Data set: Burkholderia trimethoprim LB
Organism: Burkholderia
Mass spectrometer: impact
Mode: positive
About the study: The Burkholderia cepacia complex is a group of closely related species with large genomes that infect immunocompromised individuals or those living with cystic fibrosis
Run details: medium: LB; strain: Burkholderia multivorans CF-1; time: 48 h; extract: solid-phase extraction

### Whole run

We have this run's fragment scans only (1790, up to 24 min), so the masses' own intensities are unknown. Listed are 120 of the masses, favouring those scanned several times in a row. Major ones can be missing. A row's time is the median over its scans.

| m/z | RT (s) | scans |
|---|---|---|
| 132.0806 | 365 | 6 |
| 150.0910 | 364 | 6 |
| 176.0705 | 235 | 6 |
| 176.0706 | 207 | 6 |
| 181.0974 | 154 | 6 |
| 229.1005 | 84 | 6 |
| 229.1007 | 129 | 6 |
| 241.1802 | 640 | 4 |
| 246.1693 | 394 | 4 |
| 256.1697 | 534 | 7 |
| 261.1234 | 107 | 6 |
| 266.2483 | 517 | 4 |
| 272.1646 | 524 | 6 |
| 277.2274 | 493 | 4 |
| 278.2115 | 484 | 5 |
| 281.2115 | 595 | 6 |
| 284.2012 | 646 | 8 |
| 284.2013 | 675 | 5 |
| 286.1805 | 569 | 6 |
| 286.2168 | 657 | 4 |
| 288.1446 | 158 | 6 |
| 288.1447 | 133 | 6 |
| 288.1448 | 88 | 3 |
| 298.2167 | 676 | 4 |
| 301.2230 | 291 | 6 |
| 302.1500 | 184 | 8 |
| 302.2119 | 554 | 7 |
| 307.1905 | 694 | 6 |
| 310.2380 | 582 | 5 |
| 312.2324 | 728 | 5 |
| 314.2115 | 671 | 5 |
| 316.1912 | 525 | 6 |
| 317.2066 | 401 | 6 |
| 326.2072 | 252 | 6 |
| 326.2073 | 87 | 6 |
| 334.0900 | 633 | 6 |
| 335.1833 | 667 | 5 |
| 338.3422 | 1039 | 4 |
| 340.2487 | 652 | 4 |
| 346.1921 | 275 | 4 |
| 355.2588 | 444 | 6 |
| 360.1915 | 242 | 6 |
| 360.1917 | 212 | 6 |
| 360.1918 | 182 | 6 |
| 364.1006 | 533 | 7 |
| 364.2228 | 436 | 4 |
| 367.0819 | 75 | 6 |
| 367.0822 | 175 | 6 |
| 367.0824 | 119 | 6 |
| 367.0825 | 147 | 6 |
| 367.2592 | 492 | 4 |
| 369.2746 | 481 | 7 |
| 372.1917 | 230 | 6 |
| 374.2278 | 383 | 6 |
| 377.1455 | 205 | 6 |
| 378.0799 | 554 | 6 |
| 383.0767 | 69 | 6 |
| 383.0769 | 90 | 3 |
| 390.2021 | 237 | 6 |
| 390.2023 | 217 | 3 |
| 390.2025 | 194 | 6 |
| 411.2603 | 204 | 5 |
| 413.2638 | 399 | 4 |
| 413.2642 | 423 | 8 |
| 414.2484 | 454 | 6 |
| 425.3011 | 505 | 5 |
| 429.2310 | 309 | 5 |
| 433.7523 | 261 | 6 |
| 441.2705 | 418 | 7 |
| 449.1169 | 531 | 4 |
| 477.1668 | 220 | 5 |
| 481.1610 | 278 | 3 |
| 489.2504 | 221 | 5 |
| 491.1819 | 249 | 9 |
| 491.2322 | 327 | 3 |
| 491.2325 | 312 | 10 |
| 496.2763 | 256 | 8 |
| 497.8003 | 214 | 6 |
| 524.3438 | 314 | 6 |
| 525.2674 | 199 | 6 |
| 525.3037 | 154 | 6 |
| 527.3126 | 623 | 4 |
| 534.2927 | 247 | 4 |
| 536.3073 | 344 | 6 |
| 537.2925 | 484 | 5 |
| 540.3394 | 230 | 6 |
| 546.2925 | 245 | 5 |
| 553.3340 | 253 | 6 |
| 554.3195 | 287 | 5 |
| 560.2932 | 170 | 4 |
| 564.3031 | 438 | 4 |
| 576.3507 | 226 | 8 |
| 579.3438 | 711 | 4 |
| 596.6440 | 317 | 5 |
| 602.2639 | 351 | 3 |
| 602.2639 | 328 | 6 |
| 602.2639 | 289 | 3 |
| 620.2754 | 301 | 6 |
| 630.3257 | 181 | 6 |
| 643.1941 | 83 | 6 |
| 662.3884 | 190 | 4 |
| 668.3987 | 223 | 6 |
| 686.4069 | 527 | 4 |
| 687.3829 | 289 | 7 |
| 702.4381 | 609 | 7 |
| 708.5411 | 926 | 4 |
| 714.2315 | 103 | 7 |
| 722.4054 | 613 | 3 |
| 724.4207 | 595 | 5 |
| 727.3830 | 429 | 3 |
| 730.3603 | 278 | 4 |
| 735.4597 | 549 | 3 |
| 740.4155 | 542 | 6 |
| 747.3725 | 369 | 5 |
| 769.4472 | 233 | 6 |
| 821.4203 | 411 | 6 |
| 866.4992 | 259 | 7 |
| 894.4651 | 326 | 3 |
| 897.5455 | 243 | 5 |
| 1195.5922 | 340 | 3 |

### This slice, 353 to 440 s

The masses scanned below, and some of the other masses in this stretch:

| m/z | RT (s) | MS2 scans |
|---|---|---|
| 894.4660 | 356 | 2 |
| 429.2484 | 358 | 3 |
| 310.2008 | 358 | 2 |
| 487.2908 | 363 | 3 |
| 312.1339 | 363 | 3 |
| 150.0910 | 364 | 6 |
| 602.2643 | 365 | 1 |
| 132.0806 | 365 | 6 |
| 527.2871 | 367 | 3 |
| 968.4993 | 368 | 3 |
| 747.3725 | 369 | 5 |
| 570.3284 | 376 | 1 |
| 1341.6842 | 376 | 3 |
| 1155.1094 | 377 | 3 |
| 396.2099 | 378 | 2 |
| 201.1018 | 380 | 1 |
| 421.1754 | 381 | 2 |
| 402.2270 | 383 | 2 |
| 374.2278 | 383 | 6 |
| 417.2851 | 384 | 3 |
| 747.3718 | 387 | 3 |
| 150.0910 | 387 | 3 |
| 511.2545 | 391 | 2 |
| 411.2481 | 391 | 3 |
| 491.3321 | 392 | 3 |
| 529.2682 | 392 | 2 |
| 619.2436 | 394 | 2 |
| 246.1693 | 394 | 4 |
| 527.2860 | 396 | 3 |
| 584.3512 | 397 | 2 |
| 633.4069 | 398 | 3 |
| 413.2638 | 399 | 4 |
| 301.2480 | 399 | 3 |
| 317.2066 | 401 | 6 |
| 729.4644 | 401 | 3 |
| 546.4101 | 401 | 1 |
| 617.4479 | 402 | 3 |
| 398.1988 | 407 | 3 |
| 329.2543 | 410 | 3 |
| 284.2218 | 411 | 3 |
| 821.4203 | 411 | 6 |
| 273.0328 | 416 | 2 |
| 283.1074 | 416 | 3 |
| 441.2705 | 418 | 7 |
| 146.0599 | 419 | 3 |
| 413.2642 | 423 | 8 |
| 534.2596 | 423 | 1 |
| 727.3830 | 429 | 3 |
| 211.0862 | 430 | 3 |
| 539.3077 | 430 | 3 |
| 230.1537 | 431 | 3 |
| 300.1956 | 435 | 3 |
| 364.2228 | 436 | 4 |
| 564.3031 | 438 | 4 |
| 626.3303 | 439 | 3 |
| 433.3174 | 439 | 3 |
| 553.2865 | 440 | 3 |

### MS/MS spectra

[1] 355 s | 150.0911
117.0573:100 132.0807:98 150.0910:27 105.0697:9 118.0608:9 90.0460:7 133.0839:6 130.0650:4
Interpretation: Ion C9H12NO+, likely [M+H]+ of C9H11NO; structure open.
Structure candidates for C9H11NO [M+H]+, most likely first:
  Cathinone, CC(N)C(=O)c1ccccc1: 0.37
  2-amino-1-(4-methylphenyl)ethanone, Cc1ccc(C(=O)CN)cc1: 0.05
  2-(methylamino)-1-phenylethanone, CNCC(=O)c1ccccc1: 0.04
  not listed: 0.54
Fragment ions:
  105.0697 C8H9+ (loss of CH3NO)
  117.0573 C8H7N+•
  132.0807 C9H10N+ (loss of H2O)
  150.0910 C9H12NO+ (precursor)

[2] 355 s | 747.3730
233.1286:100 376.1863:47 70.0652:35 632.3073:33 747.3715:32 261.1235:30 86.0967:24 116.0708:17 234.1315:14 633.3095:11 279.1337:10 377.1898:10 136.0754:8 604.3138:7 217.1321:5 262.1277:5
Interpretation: Ion C39H51N6O9+, likely [M+H]+ of C39H50N6O9; structure open.
Structure candidates for C39H50N6O9 [M+H]+, most likely first:
  CC(C)CC(NC(=O)C(Cc1ccccc1)NC(=O)C1CCC(=O)N1)C(=O)N1CCCC1C(=O)NC(Cc1ccc(O)cc1)C(=O)N1CCCC1C(=O)O (in silico): 0.16
  not listed: 0.84
Fragment ions:
  70.0652 C4H8N+
  86.0967 C5H12N+
  116.0708 C5H10NO2+
  136.0754 C8H10NO+
  233.1286 C13H17N2O2+
  261.1235 C14H17N2O3+
  279.1337 C14H19N2O4+
  376.1863 C19H26N3O5+
  604.3138 C33H42N5O6+
  632.3073 C34H42N5O7+
  747.3715 C39H51N6O9+ (precursor)

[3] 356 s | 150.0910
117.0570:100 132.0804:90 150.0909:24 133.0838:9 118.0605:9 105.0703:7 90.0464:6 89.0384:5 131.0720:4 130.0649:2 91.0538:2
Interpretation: Ion C9H12NO+, likely [M+H]+ of C9H11NO; structure open.
Structure candidates for C9H11NO [M+H]+, most likely first:
  Cathinone, CC(N)C(=O)c1ccccc1: 0.37
  2-amino-1-(4-methylphenyl)ethanone, Cc1ccc(C(=O)CN)cc1: 0.05
  2-(methylamino)-1-phenylethanone, CNCC(=O)c1ccccc1: 0.04
  not listed: 0.54
Fragment ions:
  89.0384 C7H5+ (loss of C2H7NO)
  105.0703 C8H9+ (loss of CH3NO)
  117.0570 C8H7N+•
  132.0804 C9H10N+ (loss of H2O)
  150.0909 C9H12NO+ (precursor)

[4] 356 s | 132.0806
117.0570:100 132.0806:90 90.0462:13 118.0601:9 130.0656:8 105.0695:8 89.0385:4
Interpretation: Appears at about the same time as scan 1, and the two masses fit one molecule, C9H11NO, as [M+H]+ there and [M+H-H2O]+ here. So this ion is probably C9H10N+.
Fragment ions:
  89.0385 C7H5+ (loss of C2H5N)
  90.0462 C7H6+•
  105.0695 C8H9+ (loss of HCN)
  117.0570 C8H7N+•
  132.0806 C9H10N+ (precursor)

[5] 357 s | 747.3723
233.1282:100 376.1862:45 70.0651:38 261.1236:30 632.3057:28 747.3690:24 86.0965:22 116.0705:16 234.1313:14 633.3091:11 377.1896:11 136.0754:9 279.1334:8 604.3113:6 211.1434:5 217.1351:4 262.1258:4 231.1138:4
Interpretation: Ion C39H51N6O9+, likely [M+H]+ of C39H50N6O9; structure open. Class: Polypeptides.
Structure candidates for C39H50N6O9 [M+H]+, most likely first:
  CC(C)CC(NC(=O)C(Cc1ccccc1)NC(=O)C1CCC(=O)N1)C(=O)N1CCCC1C(=O)NC(Cc1ccc(O)cc1)C(=O)N1CCCC1C(=O)O (in silico): 0.16
  not listed: 0.84
Fragment ions:
  70.0651 C4H8N+
  86.0965 C5H12N+
  116.0705 C5H10NO2+
  136.0754 C8H10NO+
  211.1434 C11H19N2O2+
  231.1138 C13H15N2O2+
  233.1282 C13H17N2O2+
  261.1236 C14H17N2O3+
  279.1334 C14H19N2O4+
  376.1862 C19H26N3O5+
  604.3113 C33H42N5O6+
  632.3057 C34H42N5O7+
  747.3690 C39H51N6O9+ (precursor)

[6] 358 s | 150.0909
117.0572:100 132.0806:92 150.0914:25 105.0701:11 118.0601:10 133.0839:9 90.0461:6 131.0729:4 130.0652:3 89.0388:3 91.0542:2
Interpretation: Ion C9H12NO+, likely [M+H]+ of C9H11NO; structure open.
Structure candidates for C9H11NO [M+H]+, most likely first:
  Cathinone, CC(N)C(=O)c1ccccc1: 0.37
  2-amino-1-(4-methylphenyl)ethanone, Cc1ccc(C(=O)CN)cc1: 0.05
  2-(methylamino)-1-phenylethanone, CNCC(=O)c1ccccc1: 0.04
  not listed: 0.54
Fragment ions:
  105.0701 C8H9+ (loss of CH3NO)
  117.0572 C8H7N+•
  132.0806 C9H10N+ (loss of H2O)
  150.0914 C9H12NO+ (precursor)

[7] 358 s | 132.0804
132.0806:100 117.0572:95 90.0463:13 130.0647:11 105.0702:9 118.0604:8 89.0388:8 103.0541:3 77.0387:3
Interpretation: Comes out with scan 1, and together they fit one molecule, C9H11NO, as [M+H]+ there and [M+H-H2O]+ here. So this ion is probably C9H10N+.
Fragment ions:
  89.0388 C7H5+ (loss of C2H5N)
  90.0463 C7H6+•
  105.0702 C8H9+ (loss of HCN)
  117.0572 C8H7N+•
  132.0806 C9H10N+ (precursor)

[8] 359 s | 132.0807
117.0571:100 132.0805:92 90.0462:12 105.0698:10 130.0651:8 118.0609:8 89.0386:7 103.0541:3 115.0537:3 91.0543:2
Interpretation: Appears at about the same time as scan 1, and the two masses fit one molecule, C9H11NO, as [M+H]+ there and [M+H-H2O]+ here. The ion is then C9H10N+.
Fragment ions:
  89.0386 C7H5+ (loss of C2H5N)
  90.0462 C7H6+•
  105.0698 C8H9+ (loss of HCN)
  117.0571 C8H7N+•
  132.0805 C9H10N+ (precursor)

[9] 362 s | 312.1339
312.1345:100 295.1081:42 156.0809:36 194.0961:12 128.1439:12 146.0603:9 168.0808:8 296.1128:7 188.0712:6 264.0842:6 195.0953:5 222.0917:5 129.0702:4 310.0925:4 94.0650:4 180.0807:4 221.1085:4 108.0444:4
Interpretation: Composition C17H18N3O3+; not identified further.
Fragment ions:
  94.0650 C6H8N+
  108.0444 C6H6NO+
  129.0702 C10H9+
  146.0603 C9H8NO+
  156.0809 C11H10N+
  168.0808 C12H10N+
  180.0807 C13H10N+
  188.0712 C11H10NO2+
  194.0961 C14H12N+
  222.0917 C15H12NO+ (loss of C2H6N2O2)
  295.1081 C17H15N2O3+ (loss of NH3)
  312.1345 C17H18N3O3+ (precursor)

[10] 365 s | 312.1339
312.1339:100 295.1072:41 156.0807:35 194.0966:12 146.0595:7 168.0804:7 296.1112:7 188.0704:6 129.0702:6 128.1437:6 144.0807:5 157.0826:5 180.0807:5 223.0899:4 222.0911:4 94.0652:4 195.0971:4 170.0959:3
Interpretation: Composition C17H18N3O3+; not identified further.
Fragment ions:
  94.0652 C6H8N+
  129.0702 C10H9+
  144.0807 C10H10N+
  146.0595 C9H8NO+
  156.0807 C11H10N+
  168.0804 C12H10N+
  170.0959 C12H12N+
  180.0807 C13H10N+
  188.0704 C11H10NO2+
  194.0966 C14H12N+
  222.0911 C15H12NO+ (loss of C2H6N2O2)
  295.1072 C17H15N2O3+ (loss of NH3)
  312.1339 C17H18N3O3+ (precursor)

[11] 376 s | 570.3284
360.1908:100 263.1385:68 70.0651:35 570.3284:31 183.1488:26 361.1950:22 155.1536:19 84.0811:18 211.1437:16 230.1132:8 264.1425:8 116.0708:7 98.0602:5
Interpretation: Ion C30H44N5O6+, likely [M+H]+ of C30H43N5O6; structure open. Class: Polypeptides.
Structure candidates for C30H43N5O6 [M+H]+, most likely first:
  CC(C)CC(N)C(=O)N1CCCC1C(=O)N1CCCC1C(=O)N1CCCC1C(=O)NC(Cc1ccccc1)C(=O)O: 0.24
  CCC(C)C(NC(=O)C1CCCN1)C(=O)N1CCCC1C(=O)N1CCCC1C(=O)NC(Cc1ccccc1)C(=O)O (in silico): 0.05
  CCC(C)C(N)C(=O)N1CCCC1C(=O)N1CCCC1C(=O)N1CCCC1C(=O)NC(Cc1ccccc1)C(=O)O (in silico): 0.03
  not listed: 0.68
Fragment ions:
  70.0651 C4H8N+
  84.0811 C5H10N+
  98.0602 C5H8NO+
  116.0708 C5H10NO2+
  155.1536 C9H19N2+
  183.1488 C10H19N2O+
  211.1437 C11H19N2O2+
  230.1132 C9H16N3O4+
  263.1385 C14H19N2O3+
  360.1908 C19H26N3O4+
  570.3284 C30H44N5O6+ (precursor)

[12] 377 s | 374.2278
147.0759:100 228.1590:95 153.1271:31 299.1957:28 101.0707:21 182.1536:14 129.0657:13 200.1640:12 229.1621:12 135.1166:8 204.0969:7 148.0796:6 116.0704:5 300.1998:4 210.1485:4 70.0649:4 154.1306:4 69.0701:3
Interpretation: Ion C17H32N3O6+, likely [M+H]+ of C17H31N3O6; structure open.
Structure candidates for C17H31N3O6 [M+H]+, most likely first:
  CCCCCCCC(O)CC(=O)NCC(=O)NC(C)C(=O)NCC(=O)O (in silico): 0.18
  not listed: 0.82
Fragment ions:
  101.0707 C4H9N2O+
  116.0704 C5H10NO2+
  129.0657 C5H9N2O2+
  135.1166 C10H15+
  147.0759 C5H11N2O3+
  153.1271 C10H17O+
  182.1536 C11H20NO+
  200.1640 C11H22NO2+
  204.0969 C7H14N3O4+
  228.1590 C12H22NO3+
  299.1957 C15H27N2O4+ (loss of C2H5NO2)

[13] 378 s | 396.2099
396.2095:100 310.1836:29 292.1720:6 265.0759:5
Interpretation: Elutes with scan 12, and together they fit one molecule, C17H31N3O6, as [M+H]+ there and [M+Na]+ here. Without that clue: Best ion formula, uncertain: C19H36NNaO2PS+. This scan alone may not settle the call.

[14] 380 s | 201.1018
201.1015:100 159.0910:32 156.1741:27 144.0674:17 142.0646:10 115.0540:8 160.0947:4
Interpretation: Ion C12H13N2O+, likely [M+H]+ of C12H12N2O; structure open.
Structure candidates for C12H12N2O [M+H]+, most likely first:
  N-(6-methylquinolin-8-yl)acetamide, CC(=O)Nc1cc(C)cc2cccnc12: 0.41
  not listed: 0.59
Fragment ions:
  115.0540 C9H7+ (loss of C3H6N2O)
  142.0646 C10H8N+ (loss of C2H5NO)
  144.0674 C9H8N2+•
  159.0910 C10H11N2+ (loss of C2H2O)
  201.1015 C12H13N2O+ (precursor)

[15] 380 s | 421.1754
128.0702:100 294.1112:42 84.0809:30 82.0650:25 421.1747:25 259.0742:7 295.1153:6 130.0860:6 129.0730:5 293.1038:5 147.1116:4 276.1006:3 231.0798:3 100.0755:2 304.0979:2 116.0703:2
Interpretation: Tentative formulas, best first: C24H25N2O5+ 0.79; C16H29N4O7S+ 0.08. If right, neutral C24H24N2O5, [M+H]+. Under C24H25N2O5+: assigned product ions: 294.1112 C18H16NO3+, 259.0742 C18H11O2+, 130.0860 C6H12NO2+, 128.0702 C6H10NO2+, 84.0809 C5H10N+, 82.0650 C5H8N+.

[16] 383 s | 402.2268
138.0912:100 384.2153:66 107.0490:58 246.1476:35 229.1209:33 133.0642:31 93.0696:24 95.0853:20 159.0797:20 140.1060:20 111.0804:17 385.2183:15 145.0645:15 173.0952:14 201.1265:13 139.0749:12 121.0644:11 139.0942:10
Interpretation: Ion C23H32NO5+, likely [M+H]+ of C23H31NO5; structure open.
Fragment ions:
  93.0696 C7H9+
  95.0853 C7H11+
  107.0490 C7H7O+
  111.0804 C7H11O+
  121.0644 C8H9O+
  133.0642 C9H9O+
  138.0912 C8H12NO+
  139.0749 C8H11O2+
  145.0645 C10H9O+
  159.0797 C11H11O+
  173.0952 C12H13O+
  201.1265 C14H17O+
  384.2153 C23H30NO4+ (loss of H2O)

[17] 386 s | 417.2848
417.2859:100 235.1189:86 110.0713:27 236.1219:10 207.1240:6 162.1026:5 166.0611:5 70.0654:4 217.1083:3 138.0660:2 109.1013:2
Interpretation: Composition C23H37N4O3+; not identified further.
Structure candidates for C23H38N4O4 [M+H-H2O]+, most likely first:
  CCCCCCCCCCCC(=O)NC(Cc1cnc[nH]1)C(=O)N1CCCC1C(=O)O (in silico): 0.23
  not listed: 0.77
Fragment ions:
  70.0654 C4H8N+
  110.0713 C5H8N3+
  162.1026 C9H12N3+
  166.0611 C7H8N3O2+
  207.1240 C10H15N4O+
  235.1189 C11H15N4O2+
  417.2859 C23H37N4O3+ (precursor)

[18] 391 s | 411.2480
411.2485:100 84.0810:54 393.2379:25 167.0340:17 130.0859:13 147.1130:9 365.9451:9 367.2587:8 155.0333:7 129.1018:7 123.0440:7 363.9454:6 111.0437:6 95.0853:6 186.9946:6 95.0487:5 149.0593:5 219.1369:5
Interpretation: Ion C21H35N2O6+, likely [M+H]+ of C21H34N2O6; structure open. Class: Carboxylic acids and derivatives.
Fragment ions:
  84.0810 C5H10N+
  95.0487 C6H7O+
  95.0853 C7H11+
  111.0437 C6H7O2+
  123.0440 C7H7O2+
  129.1018 C6H13N2O+
  130.0859 C6H12NO2+
  147.1130 C6H15N2O2+
  149.0593 C9H9O2+
  155.0333 C7H7O4+
  167.0340 C8H7O4+
  367.2587 C20H35N2O4+ (loss of CO2)
  393.2379 C21H33N2O5+ (loss of H2O)
  411.2485 C21H35N2O6+ (precursor)

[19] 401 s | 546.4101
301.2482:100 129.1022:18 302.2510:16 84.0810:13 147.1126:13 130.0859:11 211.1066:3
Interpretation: Low-mass fragments fit 147.1126 C6H15N2O2+, 129.1022 C6H13N2O+, 84.0810 C5H10N+.

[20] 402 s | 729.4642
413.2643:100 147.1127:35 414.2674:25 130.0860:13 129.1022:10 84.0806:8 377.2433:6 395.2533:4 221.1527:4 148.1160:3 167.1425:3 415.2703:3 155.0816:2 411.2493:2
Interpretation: Low-mass fragments fit 147.1127 C6H15N2O2+, 129.1022 C6H13N2O+, 84.0806 C5H10N+.

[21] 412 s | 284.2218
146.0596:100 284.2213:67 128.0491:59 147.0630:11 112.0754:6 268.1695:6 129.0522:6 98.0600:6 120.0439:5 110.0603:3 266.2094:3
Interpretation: Best ion formula, uncertain: C16H30NO3+. This ion alone may not settle the call.

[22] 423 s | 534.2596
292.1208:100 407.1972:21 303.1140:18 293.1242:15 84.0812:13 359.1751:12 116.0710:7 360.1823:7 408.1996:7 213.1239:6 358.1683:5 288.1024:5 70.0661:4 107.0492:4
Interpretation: Low-mass fragments fit 116.0710 C5H10NO2+, 84.0812 C5H10N+.

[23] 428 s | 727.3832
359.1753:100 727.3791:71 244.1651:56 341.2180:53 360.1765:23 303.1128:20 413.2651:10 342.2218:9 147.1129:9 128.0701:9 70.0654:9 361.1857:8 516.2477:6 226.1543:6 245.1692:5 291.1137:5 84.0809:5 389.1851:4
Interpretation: Low-mass fragments fit 147.1129 C6H15N2O2+, 70.0654 C4H8N+.

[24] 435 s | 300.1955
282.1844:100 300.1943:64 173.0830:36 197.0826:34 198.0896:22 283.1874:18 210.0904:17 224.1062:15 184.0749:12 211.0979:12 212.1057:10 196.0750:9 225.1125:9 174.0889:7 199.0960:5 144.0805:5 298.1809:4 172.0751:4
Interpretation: Ion C19H26NO2+, likely [M+H]+ of C19H25NO2; structure open. This scan alone may not settle the call.
Structure candidates for C19H25NO2 [M+H]+, most likely first:
  CCCCCCC=CCc1c(C)c(O)c2ccccc2[n+]1[O-]: 0.13
  2-[(E)-1-hydroxynon-2-enyl]-3-methyl-1H-quinolin-4-one, CCCCCCC=CC(O)c1[nH]c2ccccc2c(=O)c1C: 0.06
  not listed: 0.81
Fragment ions:
  144.0805 C10H10N+
  172.0751 C11H10NO+
  173.0830 C11H11NO+•
  184.0749 C12H10NO+
  197.0826 C13H11NO+•
  282.1844 C19H24NO+ (loss of H2O)
  300.1943 C19H26NO2+ (precursor)

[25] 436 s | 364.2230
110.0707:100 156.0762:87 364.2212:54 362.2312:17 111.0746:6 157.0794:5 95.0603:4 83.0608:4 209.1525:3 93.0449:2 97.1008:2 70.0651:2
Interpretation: Tentative formulas, best first: C19H30N3O4+ 0.66. If right, neutral C19H29N3O4, [M+H]+. Under C19H30N3O4+: fragments: 156.0762 C6H10N3O2+, 110.0707 C5H8N3+.

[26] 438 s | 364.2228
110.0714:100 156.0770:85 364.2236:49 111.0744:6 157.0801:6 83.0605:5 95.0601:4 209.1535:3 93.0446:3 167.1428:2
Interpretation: Tentative formulas, best first: C19H30N3O4+ 0.81. If right, neutral C19H29N3O4, [M+H]+. Under C19H30N3O4+: fragment formulas: 156.0770 C6H10N3O2+, 110.0714 C5H8N3+, 95.0601 C5H7N2+, 83.0605 C4H7N2+.

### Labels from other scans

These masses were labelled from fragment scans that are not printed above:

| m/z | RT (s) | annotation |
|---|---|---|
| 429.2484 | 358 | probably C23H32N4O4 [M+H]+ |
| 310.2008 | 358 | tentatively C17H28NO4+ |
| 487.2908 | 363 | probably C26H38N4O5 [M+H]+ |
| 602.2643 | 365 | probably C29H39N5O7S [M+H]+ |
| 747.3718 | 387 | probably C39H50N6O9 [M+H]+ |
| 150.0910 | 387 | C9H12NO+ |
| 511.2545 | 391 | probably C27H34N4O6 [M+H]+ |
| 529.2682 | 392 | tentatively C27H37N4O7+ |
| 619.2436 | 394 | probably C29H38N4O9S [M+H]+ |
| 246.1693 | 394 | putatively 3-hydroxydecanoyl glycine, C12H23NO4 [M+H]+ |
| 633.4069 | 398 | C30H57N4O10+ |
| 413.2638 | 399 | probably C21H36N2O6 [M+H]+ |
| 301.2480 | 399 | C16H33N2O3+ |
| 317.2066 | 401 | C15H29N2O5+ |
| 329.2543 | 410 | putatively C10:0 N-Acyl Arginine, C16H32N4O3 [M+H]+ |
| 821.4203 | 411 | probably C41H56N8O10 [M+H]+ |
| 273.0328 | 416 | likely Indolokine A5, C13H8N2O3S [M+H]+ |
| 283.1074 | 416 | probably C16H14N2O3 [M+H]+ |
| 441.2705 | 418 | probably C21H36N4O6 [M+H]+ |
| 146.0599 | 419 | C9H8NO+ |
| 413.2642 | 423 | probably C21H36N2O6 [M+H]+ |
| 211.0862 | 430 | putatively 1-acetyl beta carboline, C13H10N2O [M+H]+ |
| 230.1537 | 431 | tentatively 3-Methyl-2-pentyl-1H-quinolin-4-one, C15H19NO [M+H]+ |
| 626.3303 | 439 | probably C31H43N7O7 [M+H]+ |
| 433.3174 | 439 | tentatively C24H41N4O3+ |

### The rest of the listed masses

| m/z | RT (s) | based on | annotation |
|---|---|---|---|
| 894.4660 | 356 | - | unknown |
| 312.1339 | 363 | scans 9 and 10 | C17H18N3O3+ |
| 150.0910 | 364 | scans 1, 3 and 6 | probably C9H11NO [M+H]+ |
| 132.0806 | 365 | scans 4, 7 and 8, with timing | probably [M+H-H2O]+ of the molecule that gives 150.0910 (C9H11NO) |
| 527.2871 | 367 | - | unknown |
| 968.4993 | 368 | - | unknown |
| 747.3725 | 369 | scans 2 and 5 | probably C39H50N6O9 [M+H]+ |
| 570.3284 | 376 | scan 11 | probably C30H43N5O6 [M+H]+ |
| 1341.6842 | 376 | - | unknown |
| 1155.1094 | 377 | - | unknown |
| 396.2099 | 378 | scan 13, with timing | tentatively C19H36NNaO2PS+, though it may just be [M+Na]+ of the molecule that gives 374.2278 (C17H31N3O6) |
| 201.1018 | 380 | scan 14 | probably C12H12N2O [M+H]+ |
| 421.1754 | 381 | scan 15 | unknown |
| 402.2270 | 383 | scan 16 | probably C23H31NO5 [M+H]+ |
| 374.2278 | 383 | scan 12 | probably C17H31N3O6 [M+H]+ |
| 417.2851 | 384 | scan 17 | C23H37N4O3+ |
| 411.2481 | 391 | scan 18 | probably C21H34N2O6 [M+H]+ |
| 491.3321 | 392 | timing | probably [2M+H]+ of the molecule that gives 246.1693 (putatively 3-hydroxydecanoyl glycine) |
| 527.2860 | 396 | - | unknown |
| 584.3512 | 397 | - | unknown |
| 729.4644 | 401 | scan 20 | unknown |
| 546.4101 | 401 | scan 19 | unknown |
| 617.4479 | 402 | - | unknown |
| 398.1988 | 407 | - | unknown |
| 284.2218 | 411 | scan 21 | tentatively C16H30NO3+ |
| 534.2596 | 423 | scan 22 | unknown |
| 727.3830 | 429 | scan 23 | unknown |
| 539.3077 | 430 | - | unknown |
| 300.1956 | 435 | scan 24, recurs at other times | probably C19H25NO2 [M+H]+ (perhaps background, or a peak's tail) |
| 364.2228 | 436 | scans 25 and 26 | unknown |
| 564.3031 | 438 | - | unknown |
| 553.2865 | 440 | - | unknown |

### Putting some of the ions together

- At 364 s, 2 masses probably come from one molecule, C9H11NO: 150.0910 [M+H]+ and 132.0806 [M+H-H2O]+.
- At 394 s, 2 masses probably come from one molecule, putatively 3-hydroxydecanoyl glycine (C12H23NO4): 246.1693 [M+H]+ and 491.3321 [2M+H]+.